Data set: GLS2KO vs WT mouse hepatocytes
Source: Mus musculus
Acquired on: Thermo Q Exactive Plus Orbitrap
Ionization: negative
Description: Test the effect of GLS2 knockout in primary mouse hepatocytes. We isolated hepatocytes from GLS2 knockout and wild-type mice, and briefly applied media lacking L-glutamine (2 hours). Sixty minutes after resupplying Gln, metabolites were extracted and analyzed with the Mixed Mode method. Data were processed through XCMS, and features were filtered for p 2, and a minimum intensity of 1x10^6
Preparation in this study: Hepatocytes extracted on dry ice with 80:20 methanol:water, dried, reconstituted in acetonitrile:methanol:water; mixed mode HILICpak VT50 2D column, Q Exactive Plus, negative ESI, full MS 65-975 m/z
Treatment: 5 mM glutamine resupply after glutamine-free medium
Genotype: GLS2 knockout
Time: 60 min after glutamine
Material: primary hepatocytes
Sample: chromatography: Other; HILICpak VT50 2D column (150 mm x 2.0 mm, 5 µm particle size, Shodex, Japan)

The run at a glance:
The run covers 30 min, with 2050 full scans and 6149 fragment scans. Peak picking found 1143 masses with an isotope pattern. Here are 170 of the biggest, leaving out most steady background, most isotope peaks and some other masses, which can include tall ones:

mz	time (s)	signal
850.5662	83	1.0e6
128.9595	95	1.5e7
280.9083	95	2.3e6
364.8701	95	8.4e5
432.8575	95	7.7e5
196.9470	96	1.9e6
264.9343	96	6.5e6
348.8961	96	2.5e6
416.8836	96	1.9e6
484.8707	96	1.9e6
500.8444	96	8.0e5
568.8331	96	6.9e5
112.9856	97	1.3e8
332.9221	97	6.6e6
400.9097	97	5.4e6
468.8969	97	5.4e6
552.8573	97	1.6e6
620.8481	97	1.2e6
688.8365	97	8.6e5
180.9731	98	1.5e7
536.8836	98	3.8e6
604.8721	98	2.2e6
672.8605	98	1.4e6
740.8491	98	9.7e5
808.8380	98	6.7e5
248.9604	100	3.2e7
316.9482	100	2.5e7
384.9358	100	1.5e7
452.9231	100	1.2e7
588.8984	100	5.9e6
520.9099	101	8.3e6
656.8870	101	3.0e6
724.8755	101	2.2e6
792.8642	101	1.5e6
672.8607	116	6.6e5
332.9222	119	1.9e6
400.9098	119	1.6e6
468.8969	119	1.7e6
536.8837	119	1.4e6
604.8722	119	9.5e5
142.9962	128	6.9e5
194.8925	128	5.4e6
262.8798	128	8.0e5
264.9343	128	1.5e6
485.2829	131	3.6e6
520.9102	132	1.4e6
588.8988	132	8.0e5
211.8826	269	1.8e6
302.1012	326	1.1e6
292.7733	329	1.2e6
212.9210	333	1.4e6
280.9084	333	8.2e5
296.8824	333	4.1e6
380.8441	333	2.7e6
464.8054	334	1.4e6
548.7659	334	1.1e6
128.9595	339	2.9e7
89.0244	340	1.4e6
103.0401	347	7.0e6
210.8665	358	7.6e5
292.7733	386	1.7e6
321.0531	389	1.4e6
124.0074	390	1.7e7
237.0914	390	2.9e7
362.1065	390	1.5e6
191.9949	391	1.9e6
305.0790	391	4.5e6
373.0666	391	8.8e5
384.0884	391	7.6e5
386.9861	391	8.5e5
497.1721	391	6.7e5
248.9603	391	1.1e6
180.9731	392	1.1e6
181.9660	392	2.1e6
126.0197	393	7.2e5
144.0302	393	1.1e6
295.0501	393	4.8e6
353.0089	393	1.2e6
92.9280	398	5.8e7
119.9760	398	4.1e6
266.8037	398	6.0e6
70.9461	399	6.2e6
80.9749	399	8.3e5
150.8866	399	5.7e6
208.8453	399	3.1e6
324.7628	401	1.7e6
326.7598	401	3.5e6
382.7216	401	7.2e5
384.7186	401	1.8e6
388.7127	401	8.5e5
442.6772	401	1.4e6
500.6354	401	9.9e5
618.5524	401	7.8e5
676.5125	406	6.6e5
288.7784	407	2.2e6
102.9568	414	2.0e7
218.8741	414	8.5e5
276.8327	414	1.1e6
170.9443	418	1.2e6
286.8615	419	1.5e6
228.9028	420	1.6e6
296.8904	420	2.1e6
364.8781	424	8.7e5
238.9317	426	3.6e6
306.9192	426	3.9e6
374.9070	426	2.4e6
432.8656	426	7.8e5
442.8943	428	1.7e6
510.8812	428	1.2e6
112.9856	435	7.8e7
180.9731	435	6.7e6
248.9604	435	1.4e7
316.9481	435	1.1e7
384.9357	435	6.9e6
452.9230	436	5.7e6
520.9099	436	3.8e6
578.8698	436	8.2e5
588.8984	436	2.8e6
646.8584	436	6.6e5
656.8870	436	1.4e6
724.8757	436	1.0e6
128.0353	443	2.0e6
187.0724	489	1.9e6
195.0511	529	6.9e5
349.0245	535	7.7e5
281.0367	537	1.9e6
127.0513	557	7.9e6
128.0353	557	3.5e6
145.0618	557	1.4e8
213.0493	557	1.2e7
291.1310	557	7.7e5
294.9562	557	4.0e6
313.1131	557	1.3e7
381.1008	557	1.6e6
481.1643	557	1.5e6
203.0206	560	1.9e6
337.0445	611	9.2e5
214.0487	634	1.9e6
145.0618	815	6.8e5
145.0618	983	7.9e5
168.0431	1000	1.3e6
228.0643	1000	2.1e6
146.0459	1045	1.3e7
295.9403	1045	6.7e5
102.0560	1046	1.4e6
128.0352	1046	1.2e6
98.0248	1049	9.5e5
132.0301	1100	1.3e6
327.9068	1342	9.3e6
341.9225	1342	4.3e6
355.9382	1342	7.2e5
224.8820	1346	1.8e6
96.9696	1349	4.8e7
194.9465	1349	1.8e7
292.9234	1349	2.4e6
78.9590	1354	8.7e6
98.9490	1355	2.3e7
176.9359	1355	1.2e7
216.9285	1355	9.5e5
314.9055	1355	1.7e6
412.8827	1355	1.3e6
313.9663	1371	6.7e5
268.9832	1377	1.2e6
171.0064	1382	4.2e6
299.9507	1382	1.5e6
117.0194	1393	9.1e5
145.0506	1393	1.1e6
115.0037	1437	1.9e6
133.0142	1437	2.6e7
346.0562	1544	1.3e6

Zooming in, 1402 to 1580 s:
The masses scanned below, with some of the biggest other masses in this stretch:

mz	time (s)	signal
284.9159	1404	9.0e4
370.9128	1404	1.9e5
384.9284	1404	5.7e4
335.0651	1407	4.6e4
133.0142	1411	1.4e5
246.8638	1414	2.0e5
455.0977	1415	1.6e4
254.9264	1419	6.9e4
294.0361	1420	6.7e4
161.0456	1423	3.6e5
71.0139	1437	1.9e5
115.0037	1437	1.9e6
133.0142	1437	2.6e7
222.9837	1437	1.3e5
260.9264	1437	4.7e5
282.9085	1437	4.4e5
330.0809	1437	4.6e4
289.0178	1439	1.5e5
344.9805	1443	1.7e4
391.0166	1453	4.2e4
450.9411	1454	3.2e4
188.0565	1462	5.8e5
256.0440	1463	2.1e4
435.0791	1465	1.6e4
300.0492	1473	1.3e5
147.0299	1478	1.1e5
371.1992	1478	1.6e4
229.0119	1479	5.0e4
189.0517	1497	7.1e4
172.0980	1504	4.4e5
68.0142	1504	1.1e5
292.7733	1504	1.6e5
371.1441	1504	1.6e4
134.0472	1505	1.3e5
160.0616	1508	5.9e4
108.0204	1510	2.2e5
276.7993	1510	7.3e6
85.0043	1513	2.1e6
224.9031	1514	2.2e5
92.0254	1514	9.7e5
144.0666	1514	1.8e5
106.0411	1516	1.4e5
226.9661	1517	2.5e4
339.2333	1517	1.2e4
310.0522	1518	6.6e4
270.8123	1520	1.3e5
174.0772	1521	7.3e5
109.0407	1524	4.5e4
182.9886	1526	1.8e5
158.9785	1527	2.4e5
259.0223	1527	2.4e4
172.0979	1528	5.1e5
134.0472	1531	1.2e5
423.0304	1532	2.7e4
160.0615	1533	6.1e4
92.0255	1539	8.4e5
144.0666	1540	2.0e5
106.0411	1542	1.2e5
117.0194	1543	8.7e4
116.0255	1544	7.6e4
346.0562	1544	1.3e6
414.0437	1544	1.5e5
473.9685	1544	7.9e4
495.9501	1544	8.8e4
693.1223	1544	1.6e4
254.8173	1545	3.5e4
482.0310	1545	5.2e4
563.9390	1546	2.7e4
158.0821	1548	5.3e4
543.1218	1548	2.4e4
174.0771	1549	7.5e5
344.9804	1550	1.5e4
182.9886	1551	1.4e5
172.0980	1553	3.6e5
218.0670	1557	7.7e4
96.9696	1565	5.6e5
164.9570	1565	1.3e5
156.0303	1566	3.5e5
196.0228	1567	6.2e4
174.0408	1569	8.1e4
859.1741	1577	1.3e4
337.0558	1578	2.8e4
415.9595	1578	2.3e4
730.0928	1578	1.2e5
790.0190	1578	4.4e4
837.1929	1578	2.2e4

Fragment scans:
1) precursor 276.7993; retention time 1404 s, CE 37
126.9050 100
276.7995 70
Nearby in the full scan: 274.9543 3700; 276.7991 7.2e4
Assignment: Reads as inorganic or metal-containing ion. Confidence 0.65.

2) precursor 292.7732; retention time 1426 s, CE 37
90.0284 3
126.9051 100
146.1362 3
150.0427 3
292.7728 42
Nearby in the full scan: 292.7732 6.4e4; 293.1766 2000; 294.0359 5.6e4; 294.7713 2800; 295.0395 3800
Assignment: Reads as inorganic or metal-containing ion. Confidence 0.65.

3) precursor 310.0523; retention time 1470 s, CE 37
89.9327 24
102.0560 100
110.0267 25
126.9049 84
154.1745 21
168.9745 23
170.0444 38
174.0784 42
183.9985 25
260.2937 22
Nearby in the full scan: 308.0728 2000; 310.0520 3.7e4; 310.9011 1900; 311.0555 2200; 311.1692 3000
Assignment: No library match. No confident formula.

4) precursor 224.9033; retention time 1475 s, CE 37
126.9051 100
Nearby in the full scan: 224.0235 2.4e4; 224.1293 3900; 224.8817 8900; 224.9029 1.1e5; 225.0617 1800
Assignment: Reads as inorganic or metal-containing ion. Confidence 0.65.

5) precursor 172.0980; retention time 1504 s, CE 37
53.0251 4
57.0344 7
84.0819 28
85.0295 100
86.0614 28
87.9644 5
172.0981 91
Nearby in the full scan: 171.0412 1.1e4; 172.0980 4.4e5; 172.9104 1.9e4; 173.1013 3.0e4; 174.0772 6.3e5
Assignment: The ion is C8H14NO3-. Confidence 1.00.
Assigned peaks:
  57.0344 = C3H5O-
  84.0819 = C5H10N- (loss of C3H4O3)
  85.0295 = C4H5O2- (loss of C4H9NO)
  86.0614 = C4H8NO- (loss of C4H6O2)
  172.0981 = C8H14NO3- (precursor)

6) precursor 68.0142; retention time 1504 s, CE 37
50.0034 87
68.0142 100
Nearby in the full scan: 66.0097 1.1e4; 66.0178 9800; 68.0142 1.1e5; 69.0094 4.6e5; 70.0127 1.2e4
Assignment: C3H2NO-; most likely C3H3NO as [M-H]-. No structure assigned. Confidence 0.90.
Assigned peaks:
  50.0034 = C3N- (loss of H2O)
  68.0142 = C3H2NO- (precursor)

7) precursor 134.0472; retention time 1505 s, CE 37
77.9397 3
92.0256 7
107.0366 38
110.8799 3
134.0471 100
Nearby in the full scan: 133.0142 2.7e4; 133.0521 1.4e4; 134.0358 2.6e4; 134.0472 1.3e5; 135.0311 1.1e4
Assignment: The ion is C5H4N5-. Confidence 1.00.
Assigned peaks:
  92.0256 = C4H2N3- (loss of CH2N2)
  107.0366 = C4H3N4- (loss of HCN)
  134.0471 = C5H4N5- (precursor)

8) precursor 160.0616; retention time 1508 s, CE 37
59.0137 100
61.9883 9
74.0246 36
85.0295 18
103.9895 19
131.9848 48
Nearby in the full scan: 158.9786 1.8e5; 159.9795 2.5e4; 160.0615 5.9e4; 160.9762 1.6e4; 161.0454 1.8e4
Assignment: The ion is C6H10NO4-. Confidence 0.99.
Assigned peaks:
  59.0137 = C2H3O2-
  74.0246 = C2H4NO2- (loss of C4H6O2)
  85.0295 = C4H5O2- (loss of C2H5NO2)

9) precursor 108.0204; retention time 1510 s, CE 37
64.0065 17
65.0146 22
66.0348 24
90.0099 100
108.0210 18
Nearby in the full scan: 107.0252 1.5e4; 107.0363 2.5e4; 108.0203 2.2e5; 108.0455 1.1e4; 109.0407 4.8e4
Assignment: C4H2N3O-; most likely C4H3N3O as [M-H]-. No structure assigned. Confidence 0.98.
Assigned peaks:
  64.0065 = C3N2-•
  65.0146 = C3HN2- (loss of HNCO)
  90.0099 = C4N3- (loss of H2O)
  108.0210 = C4H2N3O- (precursor)
Structure candidates for C4H3N3O [M-H]-, most likely first:
  2-[amino(hydroxy)methylidene]propanedinitrile, N#CC(C#N)=C(N)O: 20%
  N#CCC(C#N)=NO (in silico): 11%
  2-[(hydroxyamino)methylidene]propanedinitrile, N#CC(C#N)=CNO: 7%
  other: 62%

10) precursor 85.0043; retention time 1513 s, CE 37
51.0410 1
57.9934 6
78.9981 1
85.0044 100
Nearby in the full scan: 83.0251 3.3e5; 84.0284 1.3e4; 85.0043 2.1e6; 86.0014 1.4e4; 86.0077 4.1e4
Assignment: C2HN2O2-; most likely C2H2N2O2 as [M-H]-. No structure assigned. Confidence 0.93.
Assigned peaks:
  57.9934 = CNO2- (loss of HCN)
  85.0044 = C2HN2O2- (precursor)

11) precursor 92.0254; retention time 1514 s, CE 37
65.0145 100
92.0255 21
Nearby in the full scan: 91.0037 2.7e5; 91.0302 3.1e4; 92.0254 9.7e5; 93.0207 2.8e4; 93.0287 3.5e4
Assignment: C4H2N3-; most likely C4H3N3 as [M-H]-. No structure assigned. Confidence 0.99. Class: Organonitrogen compounds.
Assigned peaks:
  65.0145 = C3HN2- (loss of HCN)
  92.0255 = C4H2N3- (precursor)
Structure candidates for C4H3N3 [M-H]-, most likely first:
  2-(aminomethylidene)propanedinitrile, N#CC(C#N)=CN: 29%
  2-aminobut-2-enedinitrile, N#CC=C(N)C#N: 5%
  1H-pyrazole-4-carbonitrile, N#Cc1cn[nH]c1: 4%
  other: 62%

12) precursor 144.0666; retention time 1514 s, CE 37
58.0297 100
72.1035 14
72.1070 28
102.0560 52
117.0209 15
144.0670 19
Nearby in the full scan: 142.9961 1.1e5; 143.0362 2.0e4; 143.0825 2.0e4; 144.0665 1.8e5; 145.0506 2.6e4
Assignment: C6H10NO3-; most likely C6H11NO3 as [M-H]-. No structure assigned. Confidence 0.99. Class: Carboxylic acids and derivatives.
Assigned peaks:
  58.0297 = C2H4NO- (loss of C4H6O2)
  102.0560 = C4H8NO2- (loss of C2H2O)
  144.0670 = C6H10NO3- (precursor)
Structure candidates for C6H11NO3 [M-H]-, most likely first:
  4-acetamidobutanoate, CC(=O)NCCCC(=O)O: 34%
  3-acetamidobutanoic acid, CC(=O)NC(C)CC(=O)O: 7%
  other: 59%

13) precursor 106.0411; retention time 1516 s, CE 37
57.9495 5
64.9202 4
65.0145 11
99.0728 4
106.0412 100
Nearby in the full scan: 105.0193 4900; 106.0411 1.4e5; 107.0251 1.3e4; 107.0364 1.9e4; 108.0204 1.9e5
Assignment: C5H4N3-; most likely C5H5N3 as [M-H]-. No structure assigned.

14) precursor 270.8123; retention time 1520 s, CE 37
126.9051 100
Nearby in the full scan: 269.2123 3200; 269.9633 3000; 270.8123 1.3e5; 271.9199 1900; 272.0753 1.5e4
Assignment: Reads as inorganic or metal-containing ion. Confidence 0.65.

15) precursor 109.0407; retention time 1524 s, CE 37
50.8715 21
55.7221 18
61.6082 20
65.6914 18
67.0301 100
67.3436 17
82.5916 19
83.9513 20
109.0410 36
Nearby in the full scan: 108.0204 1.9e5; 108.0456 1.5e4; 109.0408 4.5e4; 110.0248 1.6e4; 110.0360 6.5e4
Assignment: C5H5N2O-; most likely C5H6N2O as [M-H]-. No structure assigned.

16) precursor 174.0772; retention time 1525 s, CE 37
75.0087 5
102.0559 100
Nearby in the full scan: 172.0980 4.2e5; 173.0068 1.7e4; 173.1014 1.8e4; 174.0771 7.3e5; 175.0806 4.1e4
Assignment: C7H12NO4-; most likely C7H13NO4 as [M-H]-. No structure assigned. Confidence 0.98. Class: Carboxylic acids and derivatives.
Assigned peaks:
  75.0087 = C2H3O3- (loss of C5H9NO)
  102.0559 = C4H8NO2- (loss of C3H4O2)

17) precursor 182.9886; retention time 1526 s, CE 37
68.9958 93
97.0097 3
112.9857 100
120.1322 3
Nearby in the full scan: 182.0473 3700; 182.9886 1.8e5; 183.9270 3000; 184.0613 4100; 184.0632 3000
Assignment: The ion is C3HF6O2-. Confidence 0.97.
Assigned peaks:
  68.9958 = CF3-
  112.9857 = C2F3O2- (loss of CHF3)

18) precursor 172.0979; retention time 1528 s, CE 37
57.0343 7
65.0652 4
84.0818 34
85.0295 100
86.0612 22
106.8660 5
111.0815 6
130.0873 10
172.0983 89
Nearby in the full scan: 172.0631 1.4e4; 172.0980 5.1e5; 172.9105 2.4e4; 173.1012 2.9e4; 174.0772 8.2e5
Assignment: The ion is C8H14NO3-. Confidence 1.00.
Assigned peaks:
  57.0343 = C3H5O-
  84.0818 = C5H10N- (loss of C3H4O3)
  85.0295 = C4H5O2- (loss of C4H9NO)
  86.0612 = C4H8NO- (loss of C4H6O2)
  111.0815 = C7H11O- (loss of CH3NO2)
  130.0873 = C6H12NO2- (loss of C2H2O)
  172.0983 = C8H14NO3- (precursor)

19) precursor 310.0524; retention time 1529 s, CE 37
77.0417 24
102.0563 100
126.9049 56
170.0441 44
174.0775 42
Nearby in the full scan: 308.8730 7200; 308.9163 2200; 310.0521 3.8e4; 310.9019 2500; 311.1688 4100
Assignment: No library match. No confident formula.

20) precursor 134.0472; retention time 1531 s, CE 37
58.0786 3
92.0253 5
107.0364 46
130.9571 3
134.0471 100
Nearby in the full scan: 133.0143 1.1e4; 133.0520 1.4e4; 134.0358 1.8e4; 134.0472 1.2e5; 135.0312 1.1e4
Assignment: The ion is C5H4N5-. Confidence 1.00.
Assigned peaks:
  92.0253 = C4H2N3- (loss of CH2N2)
  107.0364 = C4H3N4- (loss of HCN)
  134.0471 = C5H4N5- (precursor)

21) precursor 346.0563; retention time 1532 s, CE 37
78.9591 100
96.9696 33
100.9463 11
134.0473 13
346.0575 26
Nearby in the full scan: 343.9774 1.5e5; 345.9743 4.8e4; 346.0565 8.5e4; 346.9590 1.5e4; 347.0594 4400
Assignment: adenosine 5'-monophosphate, Nc1ncnc2c1ncn2C1OC(COP(=O)(O)O)C(O)C1O or a close isomer (C10H14N5O7P, [M-H]-). Confidence 0.96. Class: Purine nucleotides.
Assigned peaks:
  78.9591 = O3P-
  96.9696 = H2O4P-
  134.0473 = C5H4N5-
  346.0575 = C10H13N5O7P- (precursor)
Structure candidates for C10H14N5O7P [M-H]-, most likely first:
  adenosine 5'-monophosphate, Nc1ncnc2c1ncn2C1OC(COP(=O)(O)O)C(O)C1O: 42%
  other: 58%

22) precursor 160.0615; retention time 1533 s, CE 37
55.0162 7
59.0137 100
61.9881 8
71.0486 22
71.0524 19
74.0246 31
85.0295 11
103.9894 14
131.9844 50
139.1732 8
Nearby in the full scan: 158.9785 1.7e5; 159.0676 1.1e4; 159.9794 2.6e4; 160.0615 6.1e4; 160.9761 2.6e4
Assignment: The ion is C6H10NO4-. Confidence 0.99.
Assigned peaks:
  59.0137 = C2H3O2-
  74.0246 = C2H4NO2- (loss of C4H6O2)
  85.0295 = C4H5O2- (loss of C2H5NO2)

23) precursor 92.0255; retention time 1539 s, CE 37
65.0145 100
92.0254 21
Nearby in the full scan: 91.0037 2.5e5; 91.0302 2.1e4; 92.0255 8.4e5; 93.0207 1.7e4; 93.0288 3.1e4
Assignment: C4H2N3-; most likely C4H3N3 as [M-H]-. No structure assigned. Confidence 0.99. Class: Organonitrogen compounds.
Assigned peaks:
  65.0145 = C3HN2- (loss of HCN)
  92.0254 = C4H2N3- (precursor)
Structure candidates for C4H3N3 [M-H]-, most likely first:
  2-(aminomethylidene)propanedinitrile, N#CC(C#N)=CN: 29%
  2-aminobut-2-enedinitrile, N#CC=C(N)C#N: 5%
  1H-pyrazole-4-carbonitrile, N#Cc1cn[nH]c1: 4%
  other: 62%

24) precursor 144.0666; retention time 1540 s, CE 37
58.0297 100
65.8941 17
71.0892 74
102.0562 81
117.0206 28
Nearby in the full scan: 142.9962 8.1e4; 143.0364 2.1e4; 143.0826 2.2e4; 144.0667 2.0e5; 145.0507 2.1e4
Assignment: C6H10NO3-; most likely C6H11NO3 as [M-H]-. No structure assigned. Confidence 0.99. Class: Carboxylic acids and derivatives.
Assigned peaks:
  58.0297 = C2H4NO- (loss of C4H6O2)
  102.0562 = C4H8NO2- (loss of C2H2O)
Structure candidates for C6H11NO3 [M-H]-, most likely first:
  4-acetamidobutanoate, CC(=O)NCCCC(=O)O: 19%
  3-acetamidobutanoic acid, CC(=O)NC(C)CC(=O)O: 9%
  2-acetamidobutanoic acid, CCC(NC(C)=O)C(=O)O: 3%
  other: 69%

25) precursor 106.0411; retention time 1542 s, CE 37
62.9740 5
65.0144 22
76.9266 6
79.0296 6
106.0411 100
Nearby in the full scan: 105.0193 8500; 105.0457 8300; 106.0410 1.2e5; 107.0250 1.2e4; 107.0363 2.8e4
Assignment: C5H4N3-; most likely C5H5N3 as [M-H]-. No structure assigned. Confidence 0.94.
Assigned peaks:
  65.0144 = C3HN2- (loss of C2H3N)
  79.0296 = C4H3N2- (loss of HCN)
  106.0411 = C5H4N3- (precursor)
Structure candidates for C5H5N3 [M-H]-, most likely first:
  2-ethanimidoylpropanedinitrile, CC(=N)C(C#N)C#N: 13%
  5H-imidazo[1,2-b]pyrazole, c1cn2[nH]ccc2n1: 11%
  5-methyl-1H-pyrazole-3-carbonitrile, Cc1cc(C#N)n[nH]1: 3%
  other: 73%

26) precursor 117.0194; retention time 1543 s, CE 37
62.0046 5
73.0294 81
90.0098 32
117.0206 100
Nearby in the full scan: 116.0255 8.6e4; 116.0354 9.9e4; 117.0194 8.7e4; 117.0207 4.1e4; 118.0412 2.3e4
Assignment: C4H5O4-; most likely C4H6O4 as [M-H]-. No structure assigned. Confidence 0.97.
Assigned peaks:
  73.0294 = C3H5O2- (loss of CO2)
  117.0206 = C4H5O4- (precursor)
Structure candidates for C4H6O4 [M-H]-, most likely first:
  Succinic acid, O=C(O)CCC(=O)O: 34%
  2-(2-hydroxyoxiran-2-yl)acetic acid, O=C(O)CC1(O)CO1: 10%
  CC(O)C(=O)C(=O)O: 5%
  other: 51%

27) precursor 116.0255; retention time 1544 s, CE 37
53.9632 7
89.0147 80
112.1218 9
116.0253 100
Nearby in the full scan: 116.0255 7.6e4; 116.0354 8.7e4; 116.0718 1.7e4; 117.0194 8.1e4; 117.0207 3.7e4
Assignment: C6H2N3-; most likely C6H3N3 as [M-H]-. No structure assigned. Confidence 0.89. The spectrum may be mixed.

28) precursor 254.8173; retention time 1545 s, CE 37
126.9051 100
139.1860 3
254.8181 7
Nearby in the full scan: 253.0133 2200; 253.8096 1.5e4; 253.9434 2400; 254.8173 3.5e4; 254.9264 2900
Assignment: Reads as inorganic or metal-containing ion. Confidence 0.65.

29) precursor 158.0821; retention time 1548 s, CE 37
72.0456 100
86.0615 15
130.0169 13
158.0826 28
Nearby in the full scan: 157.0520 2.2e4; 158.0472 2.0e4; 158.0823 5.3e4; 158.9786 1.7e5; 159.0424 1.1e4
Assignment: C7H12NO3-; most likely C7H13NO3 as [M-H]-. No structure assigned. Confidence 0.80.
Assigned peaks:
  72.0456 = C3H6NO- (loss of C4H6O2)
  86.0615 = C4H8NO- (loss of C3H4O2)
  158.0826 = C7H12NO3- (precursor)

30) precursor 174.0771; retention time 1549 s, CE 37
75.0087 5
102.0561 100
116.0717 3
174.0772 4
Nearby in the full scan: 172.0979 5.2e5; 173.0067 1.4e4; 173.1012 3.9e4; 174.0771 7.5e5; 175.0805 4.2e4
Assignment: C7H12NO4-; most likely C7H13NO4 as [M-H]-. No structure assigned. Confidence 0.98. Class: Carboxylic acids and derivatives.
Assigned peaks:
  75.0087 = C2H3O3- (loss of C5H9NO)
  102.0561 = C4H8NO2- (loss of C3H4O2)
  174.0772 = C7H12NO4- (precursor)

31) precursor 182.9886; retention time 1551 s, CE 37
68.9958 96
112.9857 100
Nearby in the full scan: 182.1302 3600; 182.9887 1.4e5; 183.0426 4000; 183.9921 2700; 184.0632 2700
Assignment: The ion is C3HF6O2-. Confidence 0.99.
Assigned peaks:
  68.9958 = CF3-
  112.9857 = C2F3O2- (loss of CHF3)

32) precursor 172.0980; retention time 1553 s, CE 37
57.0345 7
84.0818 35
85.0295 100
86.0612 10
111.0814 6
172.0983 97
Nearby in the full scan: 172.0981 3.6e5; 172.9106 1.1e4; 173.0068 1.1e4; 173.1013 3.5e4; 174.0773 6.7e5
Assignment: C8H14NO3-; most likely C8H15NO3 as [M-H]-. No structure assigned. Confidence 0.99.
Assigned peaks:
  57.0345 = C3H5O-
  84.0818 = C5H10N- (loss of C3H4O3)
  85.0295 = C4H5O2- (loss of C4H9NO)
  86.0612 = C4H8NO- (loss of C4H6O2)
  111.0814 = C7H11O- (loss of CH3NO2)
  172.0983 = C8H14NO3- (precursor)
Structure candidates for C8H15NO3 [M-H]-, most likely first:
  CC(C)(C(=O)O)N1CCOCC1: 33%
  other: 67%

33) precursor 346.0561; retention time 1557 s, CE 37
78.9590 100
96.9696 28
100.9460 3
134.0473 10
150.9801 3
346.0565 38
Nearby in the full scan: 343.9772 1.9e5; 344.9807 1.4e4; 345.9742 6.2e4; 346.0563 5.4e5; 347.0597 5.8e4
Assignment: C10H14N5O7P, seen as [M-H]-. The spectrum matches adenosine 5'-monophosphate, Nc1ncnc2c1ncn2C1OC(COP(=O)(O)O)C(O)C1O (MSI level 2). Could also be 3'-AMP (Nc1ncnc2c1ncn2C1OC(CO)C(OP(=O)(O)O)C1O).
Assigned peaks:
  78.9590 = O3P-
  96.9696 = H2O4P-
  134.0473 = C5H4N5-
  150.9801 = C3H4O5P-
  346.0565 = C10H13N5O7P- (precursor)

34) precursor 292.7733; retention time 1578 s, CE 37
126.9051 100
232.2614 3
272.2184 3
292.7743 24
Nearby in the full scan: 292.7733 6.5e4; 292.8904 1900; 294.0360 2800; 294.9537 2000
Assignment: Reads as inorganic or metal-containing ion. Confidence 0.65.

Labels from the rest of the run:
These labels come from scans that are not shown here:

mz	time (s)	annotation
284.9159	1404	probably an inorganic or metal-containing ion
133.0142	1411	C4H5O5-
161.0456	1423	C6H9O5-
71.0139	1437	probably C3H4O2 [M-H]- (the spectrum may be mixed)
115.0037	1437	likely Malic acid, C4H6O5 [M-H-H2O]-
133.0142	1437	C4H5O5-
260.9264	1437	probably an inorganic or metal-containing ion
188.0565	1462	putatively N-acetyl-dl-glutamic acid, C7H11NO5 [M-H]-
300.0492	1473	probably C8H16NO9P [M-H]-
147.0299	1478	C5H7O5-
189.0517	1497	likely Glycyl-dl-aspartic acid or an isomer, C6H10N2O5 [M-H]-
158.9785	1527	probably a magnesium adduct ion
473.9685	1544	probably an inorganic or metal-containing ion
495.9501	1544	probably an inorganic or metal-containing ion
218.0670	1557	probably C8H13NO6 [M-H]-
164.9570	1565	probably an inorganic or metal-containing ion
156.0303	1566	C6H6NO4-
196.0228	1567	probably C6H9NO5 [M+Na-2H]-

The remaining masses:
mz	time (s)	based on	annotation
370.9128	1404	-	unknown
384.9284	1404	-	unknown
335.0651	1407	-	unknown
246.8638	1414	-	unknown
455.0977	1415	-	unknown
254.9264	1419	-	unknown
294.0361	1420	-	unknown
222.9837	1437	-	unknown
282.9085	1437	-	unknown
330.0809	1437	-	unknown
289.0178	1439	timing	probably [2M+Na-2H]- of the molecule that gives 115.0037 (likely Malic acid)
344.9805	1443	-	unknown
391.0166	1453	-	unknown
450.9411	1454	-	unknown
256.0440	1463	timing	probably [M-H+HCOONa]- of the molecule that gives 188.0565 (putatively N-acetyl-dl-glutamic acid)
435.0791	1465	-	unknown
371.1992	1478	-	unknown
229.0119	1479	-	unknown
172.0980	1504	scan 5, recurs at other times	C8H14NO3- (perhaps background, or a peak's tail)
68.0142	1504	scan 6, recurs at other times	probably C3H3NO [M-H]- (perhaps background, or a peak's tail)
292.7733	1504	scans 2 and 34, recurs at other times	probably an inorganic or metal-containing ion (perhaps background, or a peak's tail)
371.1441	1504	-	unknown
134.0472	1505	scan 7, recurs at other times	C5H4N5- (perhaps background, or a peak's tail)
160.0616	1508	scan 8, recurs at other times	C6H10NO4- (perhaps background, or a peak's tail)
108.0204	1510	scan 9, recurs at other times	probably C4H3N3O [M-H]- (perhaps background, or a peak's tail)
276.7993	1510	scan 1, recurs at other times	probably an inorganic or metal-containing ion (perhaps background, or a peak's tail)
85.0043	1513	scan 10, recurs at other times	probably C2H2N2O2 [M-H]- (perhaps background, or a peak's tail)
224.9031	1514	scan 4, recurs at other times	probably an inorganic or metal-containing ion (perhaps background, or a peak's tail)
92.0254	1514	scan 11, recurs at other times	probably C4H3N3 [M-H]- (perhaps background, or a peak's tail)
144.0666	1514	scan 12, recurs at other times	probably C6H11NO3 [M-H]- (perhaps background, or a peak's tail)
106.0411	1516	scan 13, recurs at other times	probably C5H5N3 [M-H]- (perhaps background, or a peak's tail)
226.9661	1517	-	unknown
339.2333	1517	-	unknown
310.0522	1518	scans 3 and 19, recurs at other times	unknown (perhaps background, or a peak's tail)
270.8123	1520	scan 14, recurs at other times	probably an inorganic or metal-containing ion (perhaps background, or a peak's tail)
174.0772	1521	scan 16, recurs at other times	probably C7H13NO4 [M-H]- (perhaps background, or a peak's tail)
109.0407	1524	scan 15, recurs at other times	probably C5H6N2O [M-H]- (perhaps background, or a peak's tail)
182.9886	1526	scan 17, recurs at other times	C3HF6O2- (perhaps background, or a peak's tail)
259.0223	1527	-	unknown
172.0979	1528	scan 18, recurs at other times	C8H14NO3- (perhaps background, or a peak's tail)
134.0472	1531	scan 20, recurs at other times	C5H4N5- (perhaps background, or a peak's tail)
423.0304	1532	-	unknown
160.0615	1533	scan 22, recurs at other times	C6H10NO4- (perhaps background, or a peak's tail)
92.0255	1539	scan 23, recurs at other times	probably C4H3N3 [M-H]- (perhaps background, or a peak's tail)
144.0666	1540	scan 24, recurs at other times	probably C6H11NO3 [M-H]- (perhaps background, or a peak's tail)
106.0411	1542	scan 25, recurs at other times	probably C5H5N3 [M-H]- (perhaps background, or a peak's tail)
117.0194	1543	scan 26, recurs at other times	probably C4H6O4 [M-H]- (perhaps background, or a peak's tail)
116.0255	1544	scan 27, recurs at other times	probably C6H3N3 [M-H]- (the spectrum may be mixed) (perhaps background, or a peak's tail)
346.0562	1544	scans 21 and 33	adenosine 5'-monophosphate or an isomer, C10H14N5O7P [M-H]-
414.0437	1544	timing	probably [M-H+HCOONa]- of the molecule that gives 346.0562 (adenosine 5'-monophosphate or an isomer)
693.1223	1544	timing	probably [2M-H]- of the molecule that gives 346.0562 (adenosine 5'-monophosphate or an isomer)
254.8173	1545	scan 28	probably an inorganic or metal-containing ion
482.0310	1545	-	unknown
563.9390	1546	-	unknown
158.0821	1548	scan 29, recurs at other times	probably C7H13NO3 [M-H]- (perhaps background, or a peak's tail)
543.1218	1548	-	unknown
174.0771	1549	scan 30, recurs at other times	probably C7H13NO4 [M-H]- (perhaps background, or a peak's tail)
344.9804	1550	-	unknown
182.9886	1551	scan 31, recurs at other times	C3HF6O2- (perhaps background, or a peak's tail)
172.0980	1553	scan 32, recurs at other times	probably C8H15NO3 [M-H]- (perhaps background, or a peak's tail)
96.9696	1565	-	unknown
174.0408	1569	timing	probably [M-H]- of the molecule that gives 196.0228 (C6H9NO5)
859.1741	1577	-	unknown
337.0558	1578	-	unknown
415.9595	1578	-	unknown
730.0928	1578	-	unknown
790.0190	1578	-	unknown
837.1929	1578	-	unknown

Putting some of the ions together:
- At 1437 s, 2 masses probably come from one molecule, likely Malic acid (C4H6O5): 115.0037 [M-H-H2O]- and 289.0178 [2M+Na-2H]-.
- At 1462 s, 2 masses probably come from one molecule, putatively N-acetyl-dl-glutamic acid (C7H11NO5): 188.0565 [M-H]- and 256.0440 [M-H+HCOONa]-.
- At 1544 s, 3 masses probably come from one molecule, adenosine 5'-monophosphate or an isomer (C10H14N5O7P): 346.0562 [M-H]-, 414.0437 [M-H+HCOONa]- and 693.1223 [2M-H]-.
- At 1567 s, 2 masses probably come from one molecule, C6H9NO5: 196.0228 [M+Na-2H]- and 174.0408 [M-H]-.